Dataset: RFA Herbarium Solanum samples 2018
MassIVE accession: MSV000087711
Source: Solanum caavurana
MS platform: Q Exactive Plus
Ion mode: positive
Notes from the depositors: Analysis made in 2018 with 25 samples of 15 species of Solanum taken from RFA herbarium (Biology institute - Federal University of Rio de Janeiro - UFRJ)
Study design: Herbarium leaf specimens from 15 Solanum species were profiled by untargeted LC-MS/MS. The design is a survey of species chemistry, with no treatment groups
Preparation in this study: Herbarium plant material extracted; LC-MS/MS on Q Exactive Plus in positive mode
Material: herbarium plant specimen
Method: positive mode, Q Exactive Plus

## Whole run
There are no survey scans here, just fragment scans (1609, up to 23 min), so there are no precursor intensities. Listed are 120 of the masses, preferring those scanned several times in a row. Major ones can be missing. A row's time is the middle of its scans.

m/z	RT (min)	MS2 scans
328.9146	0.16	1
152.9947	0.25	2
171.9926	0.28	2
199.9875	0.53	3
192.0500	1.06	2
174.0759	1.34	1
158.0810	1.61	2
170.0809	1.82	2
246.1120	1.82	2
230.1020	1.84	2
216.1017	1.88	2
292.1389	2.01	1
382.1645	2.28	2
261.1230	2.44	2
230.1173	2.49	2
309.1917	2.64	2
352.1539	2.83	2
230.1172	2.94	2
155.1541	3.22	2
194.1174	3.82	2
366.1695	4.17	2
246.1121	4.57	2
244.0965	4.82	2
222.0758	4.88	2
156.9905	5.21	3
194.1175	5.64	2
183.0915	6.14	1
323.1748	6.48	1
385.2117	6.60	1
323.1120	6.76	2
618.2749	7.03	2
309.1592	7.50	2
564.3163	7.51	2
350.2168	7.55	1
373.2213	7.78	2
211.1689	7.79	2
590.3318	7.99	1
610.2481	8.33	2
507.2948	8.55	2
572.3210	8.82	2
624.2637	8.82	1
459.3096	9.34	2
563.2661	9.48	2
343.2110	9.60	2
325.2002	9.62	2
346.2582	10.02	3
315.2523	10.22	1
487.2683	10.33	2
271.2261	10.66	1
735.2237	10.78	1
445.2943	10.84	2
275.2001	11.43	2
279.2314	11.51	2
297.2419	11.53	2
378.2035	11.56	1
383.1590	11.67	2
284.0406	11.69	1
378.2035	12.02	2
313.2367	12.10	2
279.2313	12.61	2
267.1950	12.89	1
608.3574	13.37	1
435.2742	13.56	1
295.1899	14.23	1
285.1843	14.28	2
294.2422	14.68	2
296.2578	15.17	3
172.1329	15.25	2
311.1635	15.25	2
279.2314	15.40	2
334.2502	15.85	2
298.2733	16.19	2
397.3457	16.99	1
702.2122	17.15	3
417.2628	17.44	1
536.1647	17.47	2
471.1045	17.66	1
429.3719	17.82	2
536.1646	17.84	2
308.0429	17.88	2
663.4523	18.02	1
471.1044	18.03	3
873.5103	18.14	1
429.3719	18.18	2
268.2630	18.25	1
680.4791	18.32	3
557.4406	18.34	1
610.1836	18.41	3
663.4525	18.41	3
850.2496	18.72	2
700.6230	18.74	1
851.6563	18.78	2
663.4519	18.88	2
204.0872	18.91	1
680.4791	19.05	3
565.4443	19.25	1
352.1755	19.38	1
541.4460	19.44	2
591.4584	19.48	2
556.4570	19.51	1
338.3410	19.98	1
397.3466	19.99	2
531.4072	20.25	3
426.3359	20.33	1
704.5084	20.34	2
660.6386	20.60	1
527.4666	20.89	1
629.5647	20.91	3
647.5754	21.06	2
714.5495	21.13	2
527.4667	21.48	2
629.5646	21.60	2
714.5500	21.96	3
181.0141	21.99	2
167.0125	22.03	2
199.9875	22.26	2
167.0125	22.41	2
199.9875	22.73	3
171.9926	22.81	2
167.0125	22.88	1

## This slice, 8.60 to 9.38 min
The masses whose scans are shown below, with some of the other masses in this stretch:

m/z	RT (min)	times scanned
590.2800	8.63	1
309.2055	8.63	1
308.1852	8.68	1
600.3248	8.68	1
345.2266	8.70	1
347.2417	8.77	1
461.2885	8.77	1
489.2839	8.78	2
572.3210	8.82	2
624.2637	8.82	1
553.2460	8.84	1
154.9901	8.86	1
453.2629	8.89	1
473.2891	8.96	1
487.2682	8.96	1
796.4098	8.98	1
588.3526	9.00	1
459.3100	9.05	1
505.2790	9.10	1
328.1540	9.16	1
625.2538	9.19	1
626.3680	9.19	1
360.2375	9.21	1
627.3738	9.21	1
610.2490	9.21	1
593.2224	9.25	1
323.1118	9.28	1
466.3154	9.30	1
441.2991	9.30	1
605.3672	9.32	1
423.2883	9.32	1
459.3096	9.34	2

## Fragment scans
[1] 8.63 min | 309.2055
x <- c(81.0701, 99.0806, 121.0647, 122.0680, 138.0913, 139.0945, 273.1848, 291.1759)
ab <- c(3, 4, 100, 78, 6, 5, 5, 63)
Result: Likely formula C18H28O4 ([M+H]+, ion C18H29O4+). Much of the strong signal is not assigned to this ion.

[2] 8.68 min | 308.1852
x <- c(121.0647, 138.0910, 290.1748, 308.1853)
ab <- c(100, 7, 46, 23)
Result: Likely formula C17H25NO4 ([M+H]+, ion C17H26NO4+).
Peak formulas, by exact mass: 308.1853: C17H26NO4+ precursor; 290.1748: C17H24NO3+ (H2O lost); 138.0910: C8H12NO+; 121.0647: C8H9O+
Ranked candidates for C17H25NO4 [M+H]+: O=C(O)CCCCCCCC(=O)NCCc1ccc(O)cc1 (in silico) 0.16; none of these 0.84

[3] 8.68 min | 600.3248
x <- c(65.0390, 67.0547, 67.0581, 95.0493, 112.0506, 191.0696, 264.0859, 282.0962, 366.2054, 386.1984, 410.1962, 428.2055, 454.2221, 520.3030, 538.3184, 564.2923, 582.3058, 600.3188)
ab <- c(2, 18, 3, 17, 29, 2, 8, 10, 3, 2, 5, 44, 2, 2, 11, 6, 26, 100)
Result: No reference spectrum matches. No formula scored well. Low-mass fragments fit 112.0506 C4H6N3O+, 95.0493 C6H7O+.

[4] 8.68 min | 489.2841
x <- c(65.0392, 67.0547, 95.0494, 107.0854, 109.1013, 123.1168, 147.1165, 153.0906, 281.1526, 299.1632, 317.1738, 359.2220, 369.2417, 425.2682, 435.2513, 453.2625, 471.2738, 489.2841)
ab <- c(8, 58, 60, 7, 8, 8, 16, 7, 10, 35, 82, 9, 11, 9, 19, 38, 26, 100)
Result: Ion formula C28H41O7+; adduct and structure open. Likely class: Steroids and steroid derivatives.
Peak formulas, by exact mass: 489.2841: C28H41O7+ precursor; 471.2738: C28H39O6+ (H2O lost); 453.2625: C28H37O5+ (2 H2O lost); 435.2513: C28H35O4+ (3 H2O lost); 425.2682: C27H37O4+ (CH2O2 + H2O lost); 369.2417: C24H33O3+; 359.2220: C22H31O4+; 317.1738: C19H25O4+; 299.1632: C19H23O3+; 281.1526: C19H21O2+; 153.0906: C9H13O2+; 147.1165: C11H15+; 123.1168: C9H15+; 109.1013: C8H13+; 107.0854: C8H11+; 95.0494: C6H7O+; 67.0547: C5H7+; 65.0392: C5H5+

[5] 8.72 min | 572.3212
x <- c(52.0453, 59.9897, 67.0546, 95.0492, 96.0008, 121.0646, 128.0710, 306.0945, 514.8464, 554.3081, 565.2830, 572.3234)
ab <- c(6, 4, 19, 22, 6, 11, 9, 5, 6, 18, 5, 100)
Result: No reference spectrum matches. No formula scored well. Low-mass fragments fit 121.0646 C8H9O+, 95.0492 C6H7O+, 67.0546 C5H7+.

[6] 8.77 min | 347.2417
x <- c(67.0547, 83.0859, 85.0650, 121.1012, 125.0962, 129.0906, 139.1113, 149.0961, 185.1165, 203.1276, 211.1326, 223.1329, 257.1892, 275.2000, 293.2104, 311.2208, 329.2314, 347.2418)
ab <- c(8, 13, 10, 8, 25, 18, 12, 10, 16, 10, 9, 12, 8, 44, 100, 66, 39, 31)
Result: Likely formula C18H34O6 ([M+H]+, ion C18H35O6+).
Peak formulas, by exact mass: 347.2418: C18H35O6+ precursor; 329.2314: C18H33O5+ (H2O lost); 311.2208: C18H31O4+ (2 H2O lost); 293.2104: C18H29O3+ (3 H2O lost); 275.2000: C18H27O2+; 257.1892: C18H25O+; 203.1276: C10H19O4+; 185.1165: C10H17O3+; 149.0961: C10H13O+; 139.1113: C9H15O+; 129.0906: C7H13O2+; 125.0962: C8H13O+; 121.1012: C9H13+; 85.0650: C5H9O+; 83.0859: C6H11+; 67.0547: C5H7+

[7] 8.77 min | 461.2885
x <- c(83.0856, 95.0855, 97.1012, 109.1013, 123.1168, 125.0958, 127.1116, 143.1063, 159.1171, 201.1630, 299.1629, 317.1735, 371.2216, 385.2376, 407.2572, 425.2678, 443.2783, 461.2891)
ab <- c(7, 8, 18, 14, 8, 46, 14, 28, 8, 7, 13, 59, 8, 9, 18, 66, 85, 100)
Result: Tentative composition C27H41O6+.
Peak formulas, by exact mass: 461.2891: C27H41O6+ precursor; 443.2783: C27H39O5+ (H2O lost); 425.2678: C27H37O4+ (2 H2O lost); 407.2572: C27H35O3+ (3 H2O lost); 385.2376: C24H33O4+ (C3H8O2 lost); 371.2216: C23H31O4+ (C4H10O2 lost); 317.1735: C19H25O4+; 299.1629: C19H23O3+; 201.1630: C15H21+; 159.1171: C12H15+; 143.1063: C8H15O2+; 127.1116: C8H15O+; 125.0958: C8H13O+; 123.1168: C9H15+; 109.1013: C8H13+; 97.1012: C7H13+; 95.0855: C7H11+; 83.0856: C6H11+

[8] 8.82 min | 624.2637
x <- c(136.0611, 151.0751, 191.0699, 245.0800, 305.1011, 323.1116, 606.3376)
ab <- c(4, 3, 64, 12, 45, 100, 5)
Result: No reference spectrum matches. Ranked ion formulas (unconfirmed): C30H42NO13+ 0.73. If right, neutral C30H38O13, [M+NH4]+. Assuming C30H42NO13+: assigned ions: 323.1116 C16H19O7+, 305.1011 C16H17O6+, 245.0800 C14H13O4+, 191.0699 C11H11O3+.

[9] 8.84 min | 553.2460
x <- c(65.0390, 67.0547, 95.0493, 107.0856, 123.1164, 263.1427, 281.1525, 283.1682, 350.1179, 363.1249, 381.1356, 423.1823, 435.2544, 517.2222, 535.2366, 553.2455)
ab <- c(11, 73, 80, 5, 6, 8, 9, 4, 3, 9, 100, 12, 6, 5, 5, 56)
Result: Likely formula C28H40O9S ([M+H]+, ion C28H41O9S+). Likely class: Steroids and steroid derivatives.
Peak formulas, by exact mass: 553.2455: C28H41O9S+ precursor; 535.2366: C28H39O8S+ (H2O lost); 423.1823: C22H31O6S+; 381.1356: C19H25O6S+; 363.1249: C19H23O5S+; 281.1525: C19H21O2+; 263.1427: C19H19O+; 123.1164: C9H15+; 107.0856: C8H11+; 95.0493: C6H7O+; 67.0547: C5H7+; 65.0390: C5H5+

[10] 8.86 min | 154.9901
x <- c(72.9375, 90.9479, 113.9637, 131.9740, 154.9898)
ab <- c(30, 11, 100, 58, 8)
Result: Reads as inorganic or metal-containing ion.

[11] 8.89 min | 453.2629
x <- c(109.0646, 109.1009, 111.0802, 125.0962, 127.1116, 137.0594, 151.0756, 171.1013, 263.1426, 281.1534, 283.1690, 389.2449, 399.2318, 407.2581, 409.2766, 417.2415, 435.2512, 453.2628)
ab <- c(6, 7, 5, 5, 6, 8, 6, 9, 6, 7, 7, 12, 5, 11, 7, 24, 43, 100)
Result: Ion formula C28H37O5+; adduct and structure open. Likely class: Steroids and steroid derivatives.
Peak formulas, by exact mass: 453.2628: C28H37O5+ precursor; 435.2512: C28H35O4+ (H2O lost); 417.2415: C28H33O3+ (2 H2O lost); 407.2581: C27H35O3+ (CH2O2 lost); 399.2318: C28H31O2+ (3 H2O lost); 283.1690: C19H23O2+; 281.1534: C19H21O2+; 263.1426: C19H19O+; 171.1013: C9H15O3+; 151.0756: C9H11O2+; 137.0594: C8H9O2+; 127.1116: C8H15O+; 125.0962: C8H13O+; 111.0802: C7H11O+; 109.1009: C8H13+; 109.0646: C7H9O+

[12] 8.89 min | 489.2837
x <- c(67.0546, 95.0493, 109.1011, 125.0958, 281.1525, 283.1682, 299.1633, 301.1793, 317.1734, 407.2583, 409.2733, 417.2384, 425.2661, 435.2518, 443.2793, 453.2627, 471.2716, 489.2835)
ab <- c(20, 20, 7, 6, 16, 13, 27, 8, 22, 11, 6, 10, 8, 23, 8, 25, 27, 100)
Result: Likely formula C28H40O7 ([M+H]+, ion C28H41O7+). Likely class: Steroids and steroid derivatives.
Peak formulas, by exact mass: 489.2835: C28H41O7+ precursor; 453.2627: C28H37O5+ (2 H2O lost); 443.2793: C27H39O5+ (CH2O2 lost); 435.2518: C28H35O4+ (3 H2O lost); 409.2733: C27H37O3+ (CH4O4 lost); 407.2583: C27H35O3+; 301.1793: C19H25O3+; 299.1633: C19H23O3+; 283.1682: C19H23O2+; 281.1525: C19H21O2+; 125.0958: C8H13O+; 109.1011: C8H13+; 95.0493: C6H7O+; 67.0546: C5H7+

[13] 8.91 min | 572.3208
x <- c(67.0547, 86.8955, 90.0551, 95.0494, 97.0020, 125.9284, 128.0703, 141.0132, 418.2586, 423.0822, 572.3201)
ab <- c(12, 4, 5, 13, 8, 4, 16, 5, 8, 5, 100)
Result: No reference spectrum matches. No formula scored well. Low-mass fragments fit 128.0703 C6H10NO2+, 95.0494 C6H7O+, 90.0551 C3H8NO2+.

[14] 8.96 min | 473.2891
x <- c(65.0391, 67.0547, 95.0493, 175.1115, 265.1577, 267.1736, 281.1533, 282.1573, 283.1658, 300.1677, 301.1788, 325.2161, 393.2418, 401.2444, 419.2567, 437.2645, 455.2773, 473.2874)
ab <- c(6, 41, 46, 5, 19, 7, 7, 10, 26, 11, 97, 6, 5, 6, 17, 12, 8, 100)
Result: Likely Dihydrowithaferin A, CC1=C(CO)C(=O)OC(C(C)C2CCC3C4CC5OC56C(O)CCC(=O)C6(C)C4CCC23C)C1 or a close isomer (C28H40O6, [M+H]+). Likely class: Steroids and steroid derivatives.
Peak formulas, by exact mass: 473.2874: C28H41O6+ precursor; 455.2773: C28H39O5+ (H2O lost); 419.2567: C28H35O3+ (3 H2O lost); 393.2418: C26H33O3+; 325.2161: C22H29O2+; 301.1788: C19H25O3+; 281.1533: C19H21O2+; 267.1736: C19H23O+; 265.1577: C19H21O+; 175.1115: C12H15O+; 95.0493: C6H7O+; 67.0547: C5H7+; 65.0391: C5H5+
Ranked candidates for C28H40O6 [M+H]+: Dihydrowithaferin A, CC1=C(CO)C(=O)OC(C(C)C2CCC3C4CC5OC56C(O)CCC(=O)C6(C)C4CCC23C)C1 0.21; Jaborosalactone D, CC1=C(CO)C(=O)OC(C(C)C2CCC3C4CC(O)C5(O)CC=CC(=O)C5(C)C4CCC23C)C1 0.10; none of these 0.69

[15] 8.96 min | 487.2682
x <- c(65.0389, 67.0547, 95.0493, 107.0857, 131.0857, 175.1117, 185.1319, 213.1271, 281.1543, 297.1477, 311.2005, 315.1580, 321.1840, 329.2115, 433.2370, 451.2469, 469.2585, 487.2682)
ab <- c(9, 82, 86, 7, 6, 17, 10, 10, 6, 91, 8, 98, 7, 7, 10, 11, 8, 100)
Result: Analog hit: Dihydrowithaferin A | CC1=C(CO)C(=O)OC(C(C)C2CCC3C4CC5OC56C(O)CCC(=O)C6(C)C4CCC23C)C1 | [M+H]+ | delta +13.9793 | +O -H2. So [M+H]+ of C28H38O7. Suggests CH2 oxidized to a carbonyl. The link is tentative.
Peak formulas, by exact mass: 487.2682: C28H39O7+ precursor; 451.2469: C28H35O5+ (2 H2O lost); 433.2370: C28H33O4+ (3 H2O lost); 321.1840: C22H25O2+; 315.1580: C19H23O4+; 311.2005: C21H27O2+; 297.1477: C19H21O3+; 175.1117: C12H15O+; 131.0857: C10H11+; 107.0857: C8H11+; 95.0493: C6H7O+; 67.0547: C5H7+; 65.0389: C5H5+

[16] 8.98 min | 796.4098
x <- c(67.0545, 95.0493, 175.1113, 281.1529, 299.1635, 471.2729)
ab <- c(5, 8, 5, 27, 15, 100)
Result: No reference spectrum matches. No formula scored well. Low-mass fragments fit 95.0493 C6H7O+, 67.0545 C5H7+.

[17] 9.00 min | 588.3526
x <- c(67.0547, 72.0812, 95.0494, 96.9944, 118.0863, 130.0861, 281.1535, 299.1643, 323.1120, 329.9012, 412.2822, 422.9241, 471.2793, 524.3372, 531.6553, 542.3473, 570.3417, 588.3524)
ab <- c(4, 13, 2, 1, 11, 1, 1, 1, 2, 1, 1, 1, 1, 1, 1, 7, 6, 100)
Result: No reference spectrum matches. No formula scored well. Losses from the precursor: H2O to 570.3417, CH2O2 to 542.3473. Low-mass fragments fit 130.0861 C6H12NO2+, 118.0863 C5H12NO2+, 95.0494 C6H7O+.

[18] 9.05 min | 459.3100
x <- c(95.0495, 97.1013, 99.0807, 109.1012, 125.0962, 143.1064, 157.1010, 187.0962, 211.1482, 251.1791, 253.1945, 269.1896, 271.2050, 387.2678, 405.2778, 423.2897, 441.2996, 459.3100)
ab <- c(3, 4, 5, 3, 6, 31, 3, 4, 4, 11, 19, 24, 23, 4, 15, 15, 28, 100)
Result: Ion formula C28H43O5+; adduct and structure open. Likely class: Steroids and steroid derivatives.
Peak formulas, by exact mass: 459.3100: C28H43O5+ precursor; 441.2996: C28H41O4+ (H2O lost); 423.2897: C28H39O3+ (2 H2O lost); 405.2778: C28H37O2+ (3 H2O lost); 387.2678: C28H35O+; 271.2050: C19H27O+; 269.1896: C19H25O+; 253.1945: C19H25+; 251.1791: C19H23+; 211.1482: C16H19+; 187.0962: C9H15O4+; 157.1010: C12H13+; 143.1064: C8H15O2+; 125.0962: C8H13O+; 109.1012: C8H13+; 99.0807: C6H11O+; 97.1013: C7H13+; 95.0495: C6H7O+

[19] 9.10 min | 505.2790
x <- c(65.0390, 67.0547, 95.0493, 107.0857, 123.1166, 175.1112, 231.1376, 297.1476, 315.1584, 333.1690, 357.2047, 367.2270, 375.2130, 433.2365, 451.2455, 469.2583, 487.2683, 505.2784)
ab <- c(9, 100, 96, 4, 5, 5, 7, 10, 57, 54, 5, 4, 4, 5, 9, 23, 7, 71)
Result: Likely formula C28H40O8 ([M+H]+, ion C28H41O8+). Likely class: Steroids and steroid derivatives.
Peak formulas, by exact mass: 505.2784: C28H41O8+ precursor; 487.2683: C28H39O7+ (H2O lost); 469.2583: C28H37O6+ (2 H2O lost); 433.2365: C28H33O4+; 357.2047: C22H29O4+; 333.1690: C19H25O5+; 315.1584: C19H23O4+; 297.1476: C19H21O3+; 231.1376: C15H19O2+; 175.1112: C12H15O+; 123.1166: C9H15+; 107.0857: C8H11+; 95.0493: C6H7O+; 67.0547: C5H7+; 65.0390: C5H5+
Ranked candidates for C28H40O8 [M+H]+: CC1=C(CO)C(=O)OC(C(C)C2CCC3C4CC5OC56C(O)C(O)C(O)C(=O)C6(C)C4CCC23C)C1 (in silico) 0.14; COC1CC(=O)C2(O)C3CCC4(C)C(C(C)C5CC(C)=C(CO)C(=O)O5)CCC4C3CC3OC32C1O 0.07; none of these 0.79

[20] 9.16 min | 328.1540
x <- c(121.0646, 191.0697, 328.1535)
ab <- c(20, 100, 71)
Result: Ion formula C19H22NO4+; adduct and structure open.
Peak formulas, by exact mass: 328.1535: C19H22NO4+ precursor; 191.0697: C11H11O3+; 121.0646: C8H9O+

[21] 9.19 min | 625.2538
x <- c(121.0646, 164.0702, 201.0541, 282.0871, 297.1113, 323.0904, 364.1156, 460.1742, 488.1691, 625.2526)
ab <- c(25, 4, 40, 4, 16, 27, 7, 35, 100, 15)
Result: Likely formula C36H36N2O8 ([M+H]+, ion C36H37N2O8+).
Peak formulas, by exact mass: 625.2526: C36H37N2O8+ precursor; 488.1691: C28H26NO7+; 460.1742: C27H26NO6+; 323.0904: C19H15O5+; 297.1113: C18H17O4+; 201.0541: C12H9O3+; 121.0646: C8H9O+
Ranked candidates for C36H36N2O8 [M+H]+: Cannabisin D, COc1cc(C2c3cc(O)c(OC)cc3C=C(C(=O)NCCc3ccc(O)cc3)C2C(=O)NCCc2ccc(O)cc2)ccc1O 0.10; Grossamide or its isomer, COc1cc(C2Oc3c(OC)cc(C=CC(=O)NCCc4ccc(O)cc4)cc3C2C(=O)NCCc2ccc(O)cc2)ccc1O 0.09; Heliotropamide, COc1cc(C=C2C(=O)N(CCc3ccc(O)cc3)C(c3ccc(O)c(OC)c3)C2C(=O)NCCc2ccc(O)cc2)ccc1O 0.05; COc1cc(C=C(C(=O)NCCc2ccc(O)cc2)C(=Cc2ccc(O)c(OC)c2)C(=O)NCCc2ccc(O)cc2)ccc1O 0.05; COc1cc(C2c3cc(O)c(OC)cc3C(=CC(=O)NCCc3ccc(O)cc3)C2C(=O)NCCc2ccc(O)cc2)ccc1O 0.05; none of these 0.66

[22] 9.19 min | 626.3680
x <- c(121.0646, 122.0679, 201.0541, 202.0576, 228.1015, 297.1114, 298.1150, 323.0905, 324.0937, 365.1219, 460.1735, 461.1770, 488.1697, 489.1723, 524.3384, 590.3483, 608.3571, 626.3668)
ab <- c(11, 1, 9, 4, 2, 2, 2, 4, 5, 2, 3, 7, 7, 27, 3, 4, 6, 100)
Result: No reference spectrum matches. No formula scored well. Losses from the precursor: H2O to 608.3571, 2 H2O to 590.3483. Low-mass fragments fit 121.0646 C8H9O+.

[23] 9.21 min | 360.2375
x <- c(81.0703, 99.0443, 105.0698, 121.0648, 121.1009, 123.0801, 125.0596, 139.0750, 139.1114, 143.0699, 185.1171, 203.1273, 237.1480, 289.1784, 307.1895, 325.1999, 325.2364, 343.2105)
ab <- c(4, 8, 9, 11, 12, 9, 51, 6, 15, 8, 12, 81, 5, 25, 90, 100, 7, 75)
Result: Ion formula C18H34NO6+; adduct and structure open.
Peak formulas, by exact mass: 343.2105: C18H31O6+ (NH3 lost); 325.1999: C18H29O5+ (H2O + NH3 lost); 307.1895: C18H27O4+ (2 H2O + NH3 lost); 203.1273: C10H19O4+; 185.1171: C10H17O3+; 143.0699: C7H11O3+; 139.1114: C9H15O+; 139.0750: C8H11O2+; 125.0596: C7H9O2+; 123.0801: C8H11O+; 121.1009: C9H13+; 121.0648: C8H9O+; 105.0698: C8H9+; 99.0443: C5H7O2+; 81.0703: C6H9+

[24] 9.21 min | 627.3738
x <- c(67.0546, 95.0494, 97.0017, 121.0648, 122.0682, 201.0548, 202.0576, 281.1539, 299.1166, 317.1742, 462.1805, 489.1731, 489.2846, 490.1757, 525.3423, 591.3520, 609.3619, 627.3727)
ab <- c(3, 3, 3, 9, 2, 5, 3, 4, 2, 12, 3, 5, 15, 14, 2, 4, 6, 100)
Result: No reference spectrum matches. No formula scored well. Losses from the precursor: 2 H2O to 591.3520. Low-mass fragments fit 121.0648 C8H9O+, 95.0494 C6H7O+.

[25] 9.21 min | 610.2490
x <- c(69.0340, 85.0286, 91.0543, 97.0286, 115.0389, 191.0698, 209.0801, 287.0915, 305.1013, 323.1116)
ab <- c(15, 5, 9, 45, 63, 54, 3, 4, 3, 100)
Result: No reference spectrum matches. Ranked ion formulas (unconfirmed): C29H40NO13+ 0.70. If right, neutral C29H36O13, [M+NH4]+. Assuming C29H40NO13+: fragments: 323.1116 C16H19O7+, 287.0915 C16H15O5+, 191.0698 C11H11O3+, 115.0389 C5H7O3+, 97.0286 C5H5O2+, 91.0543 C7H7+, 85.0286 C4H5O2+, 69.0340 C4H5O+.

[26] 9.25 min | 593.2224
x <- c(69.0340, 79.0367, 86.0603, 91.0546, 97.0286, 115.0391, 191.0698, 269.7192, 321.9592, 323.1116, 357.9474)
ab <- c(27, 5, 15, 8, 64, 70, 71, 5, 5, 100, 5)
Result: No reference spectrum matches. No formula scored well. Low-mass fragments fit 115.0391 C5H7O3+, 97.0286 C5H5O2+, 86.0603 C4H8NO+.

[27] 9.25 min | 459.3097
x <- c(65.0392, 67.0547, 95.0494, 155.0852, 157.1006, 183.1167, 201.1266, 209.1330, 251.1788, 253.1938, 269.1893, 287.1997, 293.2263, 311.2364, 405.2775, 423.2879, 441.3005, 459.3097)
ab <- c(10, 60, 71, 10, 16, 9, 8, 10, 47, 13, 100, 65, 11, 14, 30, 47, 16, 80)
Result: Ion formula C28H43O5+; adduct and structure open. Likely class: Steroids and steroid derivatives.
Peak formulas, by exact mass: 459.3097: C28H43O5+ precursor; 441.3005: C28H41O4+ (H2O lost); 423.2879: C28H39O3+ (2 H2O lost); 405.2775: C28H37O2+ (3 H2O lost); 311.2364: C22H31O+; 293.2263: C22H29+; 287.1997: C19H27O2+; 269.1893: C19H25O+; 253.1938: C19H25+; 251.1788: C19H23+; 209.1330: C16H17+; 201.1266: C14H17O+; 183.1167: C14H15+; 157.1006: C12H13+; 155.0852: C12H11+; 95.0494: C6H7O+; 67.0547: C5H7+; 65.0392: C5H5+

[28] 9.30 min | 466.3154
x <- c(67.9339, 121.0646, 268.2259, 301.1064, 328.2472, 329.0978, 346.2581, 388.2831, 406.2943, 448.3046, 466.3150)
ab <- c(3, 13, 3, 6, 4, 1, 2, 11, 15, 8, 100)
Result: Ion formula C26H44NO6+; adduct and structure open.
Peak formulas, by exact mass: 466.3150: C26H44NO6+ precursor; 448.3046: C26H42NO5+ (H2O lost); 406.2943: C24H40NO4+ (C2H4O2 lost); 388.2831: C24H38NO3+ (C2H6O3 lost); 346.2581: C18H36NO5+; 328.2472: C18H34NO4+; 268.2259: C16H30NO2+; 121.0646: C8H9O+

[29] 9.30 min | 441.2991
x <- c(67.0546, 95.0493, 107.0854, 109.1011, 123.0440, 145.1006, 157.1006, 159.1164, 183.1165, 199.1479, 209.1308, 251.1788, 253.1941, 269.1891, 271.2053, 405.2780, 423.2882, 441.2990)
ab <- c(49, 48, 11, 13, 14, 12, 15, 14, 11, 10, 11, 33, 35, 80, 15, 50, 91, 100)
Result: Ion formula C28H41O4+; adduct and structure open. Likely class: Steroids and steroid derivatives.
Peak formulas, by exact mass: 441.2990: C28H41O4+ precursor; 423.2882: C28H39O3+ (H2O lost); 405.2780: C28H37O2+ (2 H2O lost); 271.2053: C19H27O+; 269.1891: C19H25O+; 253.1941: C19H25+; 251.1788: C19H23+; 199.1479: C15H19+; 183.1165: C14H15+; 159.1164: C12H15+; 157.1006: C12H13+; 145.1006: C11H13+; 123.0440: C7H7O2+; 109.1011: C8H13+; 107.0854: C8H11+; 95.0493: C6H7O+; 67.0546: C5H7+

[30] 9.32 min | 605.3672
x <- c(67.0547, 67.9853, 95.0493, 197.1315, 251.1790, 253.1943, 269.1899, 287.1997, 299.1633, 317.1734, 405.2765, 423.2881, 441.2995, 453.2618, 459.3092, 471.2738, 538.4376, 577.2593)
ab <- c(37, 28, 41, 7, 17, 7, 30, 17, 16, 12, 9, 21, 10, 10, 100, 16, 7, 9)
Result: Tentative composition C34H53O9+.
Peak formulas, by exact mass: 471.2738: C28H39O6+; 459.3092: C28H43O5+; 441.2995: C28H41O4+; 423.2881: C28H39O3+; 299.1633: C19H23O3+; 287.1997: C19H27O2+; 269.1899: C19H25O+; 253.1943: C19H25+; 251.1790: C19H23+; 197.1315: C15H17+; 95.0493: C6H7O+; 67.0547: C5H7+

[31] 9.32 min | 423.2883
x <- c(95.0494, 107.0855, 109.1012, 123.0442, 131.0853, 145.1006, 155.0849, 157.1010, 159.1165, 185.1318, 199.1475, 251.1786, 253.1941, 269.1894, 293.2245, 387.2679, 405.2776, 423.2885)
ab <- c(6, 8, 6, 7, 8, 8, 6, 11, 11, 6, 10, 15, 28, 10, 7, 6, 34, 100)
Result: Ion formula C28H39O3+; adduct and structure open. Likely class: Steroids and steroid derivatives.
Peak formulas, by exact mass: 423.2885: C28H39O3+ precursor; 405.2776: C28H37O2+ (H2O lost); 387.2679: C28H35O+ (2 H2O lost); 269.1894: C19H25O+; 253.1941: C19H25+; 251.1786: C19H23+; 199.1475: C15H19+; 185.1318: C14H17+; 159.1165: C12H15+; 157.1010: C12H13+; 155.0849: C12H11+; 145.1006: C11H13+; 131.0853: C10H11+; 123.0442: C7H7O2+; 109.1012: C8H13+; 107.0855: C8H11+; 95.0494: C6H7O+

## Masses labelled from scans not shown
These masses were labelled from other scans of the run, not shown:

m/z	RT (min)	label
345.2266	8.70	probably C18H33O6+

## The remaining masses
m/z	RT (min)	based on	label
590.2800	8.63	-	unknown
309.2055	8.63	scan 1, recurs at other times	probably C18H28O4 [M+H]+ (the spectrum may be mixed) (perhaps background, or a peak's tail)
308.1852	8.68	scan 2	probably C17H25NO4 [M+H]+
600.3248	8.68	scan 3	unknown
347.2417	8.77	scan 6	probably C18H34O6 [M+H]+
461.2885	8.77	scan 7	tentatively C27H41O6+
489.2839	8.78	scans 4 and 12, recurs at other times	probably C28H40O7 [M+H]+ (perhaps background, or a peak's tail)
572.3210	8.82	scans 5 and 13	unknown
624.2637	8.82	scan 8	unknown
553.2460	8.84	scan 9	probably C28H40O9S [M+H]+
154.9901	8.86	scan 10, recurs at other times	probably an inorganic or metal-containing ion (perhaps background, or a peak's tail)
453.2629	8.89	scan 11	C28H37O5+
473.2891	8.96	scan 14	likely Dihydrowithaferin A or an isomer, C28H40O6 [M+H]+
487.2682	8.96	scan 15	probably C28H38O7 [M+H]+
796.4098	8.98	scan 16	unknown
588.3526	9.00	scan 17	unknown
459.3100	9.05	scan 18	C28H43O5+
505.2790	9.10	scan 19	probably C28H40O8 [M+H]+
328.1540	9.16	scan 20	C19H22NO4+
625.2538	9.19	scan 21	probably C36H36N2O8 [M+H]+
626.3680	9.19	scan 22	unknown
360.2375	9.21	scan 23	C18H34NO6+
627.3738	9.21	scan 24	unknown
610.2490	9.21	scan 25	unknown
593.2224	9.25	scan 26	unknown
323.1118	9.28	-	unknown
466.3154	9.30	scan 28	C26H44NO6+
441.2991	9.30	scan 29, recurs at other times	C28H41O4+ (perhaps background, or a peak's tail)
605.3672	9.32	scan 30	tentatively C34H53O9+
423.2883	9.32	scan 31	C28H39O3+
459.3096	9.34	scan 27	C28H43O5+